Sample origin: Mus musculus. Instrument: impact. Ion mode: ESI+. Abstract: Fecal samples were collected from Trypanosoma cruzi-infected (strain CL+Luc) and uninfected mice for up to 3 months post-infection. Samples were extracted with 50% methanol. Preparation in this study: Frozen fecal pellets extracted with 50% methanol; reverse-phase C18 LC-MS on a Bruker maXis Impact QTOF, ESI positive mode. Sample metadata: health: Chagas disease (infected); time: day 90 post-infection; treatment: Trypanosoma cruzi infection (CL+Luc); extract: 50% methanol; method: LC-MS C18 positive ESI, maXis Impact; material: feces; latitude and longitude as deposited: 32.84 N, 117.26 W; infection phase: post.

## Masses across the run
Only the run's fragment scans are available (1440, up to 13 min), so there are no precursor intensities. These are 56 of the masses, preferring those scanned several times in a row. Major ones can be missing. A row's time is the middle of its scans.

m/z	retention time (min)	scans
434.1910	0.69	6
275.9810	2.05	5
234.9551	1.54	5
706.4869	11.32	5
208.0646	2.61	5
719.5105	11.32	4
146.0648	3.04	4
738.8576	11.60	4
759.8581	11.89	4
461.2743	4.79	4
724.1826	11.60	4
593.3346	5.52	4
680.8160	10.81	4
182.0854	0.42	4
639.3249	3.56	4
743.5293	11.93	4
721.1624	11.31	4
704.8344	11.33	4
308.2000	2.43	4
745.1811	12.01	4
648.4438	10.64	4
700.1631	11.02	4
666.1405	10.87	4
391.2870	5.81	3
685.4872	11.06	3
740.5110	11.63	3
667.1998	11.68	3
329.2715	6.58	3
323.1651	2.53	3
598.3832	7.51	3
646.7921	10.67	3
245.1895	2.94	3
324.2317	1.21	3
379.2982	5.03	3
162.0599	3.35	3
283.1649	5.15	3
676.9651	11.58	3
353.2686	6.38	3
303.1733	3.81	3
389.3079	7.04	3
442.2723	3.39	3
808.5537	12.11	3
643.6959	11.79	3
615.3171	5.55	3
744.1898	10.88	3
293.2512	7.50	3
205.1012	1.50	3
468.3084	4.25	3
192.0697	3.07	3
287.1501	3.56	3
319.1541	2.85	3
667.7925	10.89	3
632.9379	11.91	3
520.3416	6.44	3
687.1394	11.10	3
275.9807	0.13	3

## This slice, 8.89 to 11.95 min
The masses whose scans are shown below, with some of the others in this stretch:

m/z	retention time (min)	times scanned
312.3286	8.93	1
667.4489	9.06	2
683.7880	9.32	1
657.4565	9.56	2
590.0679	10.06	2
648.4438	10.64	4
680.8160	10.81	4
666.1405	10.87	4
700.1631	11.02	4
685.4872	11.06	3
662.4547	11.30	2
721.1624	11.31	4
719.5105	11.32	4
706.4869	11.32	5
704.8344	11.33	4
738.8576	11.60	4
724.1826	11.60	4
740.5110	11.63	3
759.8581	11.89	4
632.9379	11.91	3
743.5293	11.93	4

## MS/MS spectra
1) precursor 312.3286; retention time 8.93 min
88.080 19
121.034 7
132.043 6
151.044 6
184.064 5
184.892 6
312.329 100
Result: The ion is C20H42NO+. A better scan would help confirm this.

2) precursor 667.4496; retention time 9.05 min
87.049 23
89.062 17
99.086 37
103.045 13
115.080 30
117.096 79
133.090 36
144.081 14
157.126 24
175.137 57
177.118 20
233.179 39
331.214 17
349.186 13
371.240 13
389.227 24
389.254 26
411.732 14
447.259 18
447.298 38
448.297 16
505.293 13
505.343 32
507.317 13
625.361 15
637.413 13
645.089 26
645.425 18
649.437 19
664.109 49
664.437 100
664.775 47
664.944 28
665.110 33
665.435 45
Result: Neutral losses: H2O to 649.437. Fragments with one fitting formula: 144.081 C10H10N+. No confident formula. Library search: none.

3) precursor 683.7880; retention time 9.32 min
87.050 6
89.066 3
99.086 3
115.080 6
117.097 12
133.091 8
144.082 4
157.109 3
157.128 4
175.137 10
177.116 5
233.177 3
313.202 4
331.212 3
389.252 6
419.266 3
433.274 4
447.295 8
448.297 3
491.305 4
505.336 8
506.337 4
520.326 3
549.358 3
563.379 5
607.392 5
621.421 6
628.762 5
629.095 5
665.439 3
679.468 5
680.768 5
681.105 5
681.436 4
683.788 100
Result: Fragments with one fitting formula: 157.109 C6H13N4O+, 144.082 C10H10N+. No confident formula. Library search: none.

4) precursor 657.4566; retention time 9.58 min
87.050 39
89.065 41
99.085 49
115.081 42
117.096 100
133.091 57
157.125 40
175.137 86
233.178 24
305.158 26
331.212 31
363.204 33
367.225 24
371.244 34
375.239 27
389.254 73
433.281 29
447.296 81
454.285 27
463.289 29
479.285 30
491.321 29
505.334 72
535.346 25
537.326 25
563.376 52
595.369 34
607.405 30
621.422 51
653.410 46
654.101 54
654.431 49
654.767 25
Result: Ion formula probably C34H66NaO10+. The call may need more than this one scan. Some main peaks are unassigned, so the spectrum may be mixed.

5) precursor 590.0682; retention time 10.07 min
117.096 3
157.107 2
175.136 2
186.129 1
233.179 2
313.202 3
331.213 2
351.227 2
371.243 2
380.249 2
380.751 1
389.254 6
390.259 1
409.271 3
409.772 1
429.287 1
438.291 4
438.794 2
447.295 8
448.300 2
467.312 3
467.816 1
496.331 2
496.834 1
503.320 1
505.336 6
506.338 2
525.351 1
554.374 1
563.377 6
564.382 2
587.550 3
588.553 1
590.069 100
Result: Reads as inorganic or metal-containing ion. A better scan would help confirm this.

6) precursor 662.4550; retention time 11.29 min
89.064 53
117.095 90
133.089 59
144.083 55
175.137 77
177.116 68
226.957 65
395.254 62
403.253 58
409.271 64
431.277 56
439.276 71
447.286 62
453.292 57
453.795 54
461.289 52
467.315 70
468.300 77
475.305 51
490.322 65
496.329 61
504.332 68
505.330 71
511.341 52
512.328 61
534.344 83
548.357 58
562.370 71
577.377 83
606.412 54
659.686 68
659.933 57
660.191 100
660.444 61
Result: Ion formula probably C34H64NO11+. The call may need more than this one scan.

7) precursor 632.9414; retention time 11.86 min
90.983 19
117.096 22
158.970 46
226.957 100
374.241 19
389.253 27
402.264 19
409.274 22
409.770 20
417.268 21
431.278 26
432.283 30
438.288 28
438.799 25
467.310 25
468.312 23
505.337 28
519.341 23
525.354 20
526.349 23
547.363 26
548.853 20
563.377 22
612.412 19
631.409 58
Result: Reads as inorganic or metal-containing ion. A better scan would help confirm this.

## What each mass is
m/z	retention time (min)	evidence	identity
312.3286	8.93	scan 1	probably C20H42NO+
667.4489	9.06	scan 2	unknown
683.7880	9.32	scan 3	unknown
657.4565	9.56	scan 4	tentatively C34H66NaO10+ (the spectrum may be mixed), in a PEG-type series, so probably a contaminant
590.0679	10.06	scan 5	probably an inorganic or metal-containing ion
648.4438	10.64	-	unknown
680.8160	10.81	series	likely a PEG-type polymer or detergent, one of a series with steps of C2H4O
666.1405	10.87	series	likely a PEG-type polymer or detergent, one of a series with steps of C2H4O
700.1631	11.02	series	likely a PEG-type polymer or detergent, one of a series with steps of C2H4O
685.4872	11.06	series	likely a PEG-type polymer or detergent, one of a series with steps of C2H4O
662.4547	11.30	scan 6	tentatively C34H64NO11+
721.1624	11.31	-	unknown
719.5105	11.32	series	likely a PEG-type polymer or detergent, one of a series with steps of C2H4O
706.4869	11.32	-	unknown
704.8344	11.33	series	likely a PEG-type polymer or detergent, one of a series with steps of C2H4O
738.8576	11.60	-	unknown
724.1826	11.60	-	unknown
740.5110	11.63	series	likely a PEG-type polymer or detergent, one of a series with steps of C2H4O
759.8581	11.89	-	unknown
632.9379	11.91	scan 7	probably an inorganic or metal-containing ion
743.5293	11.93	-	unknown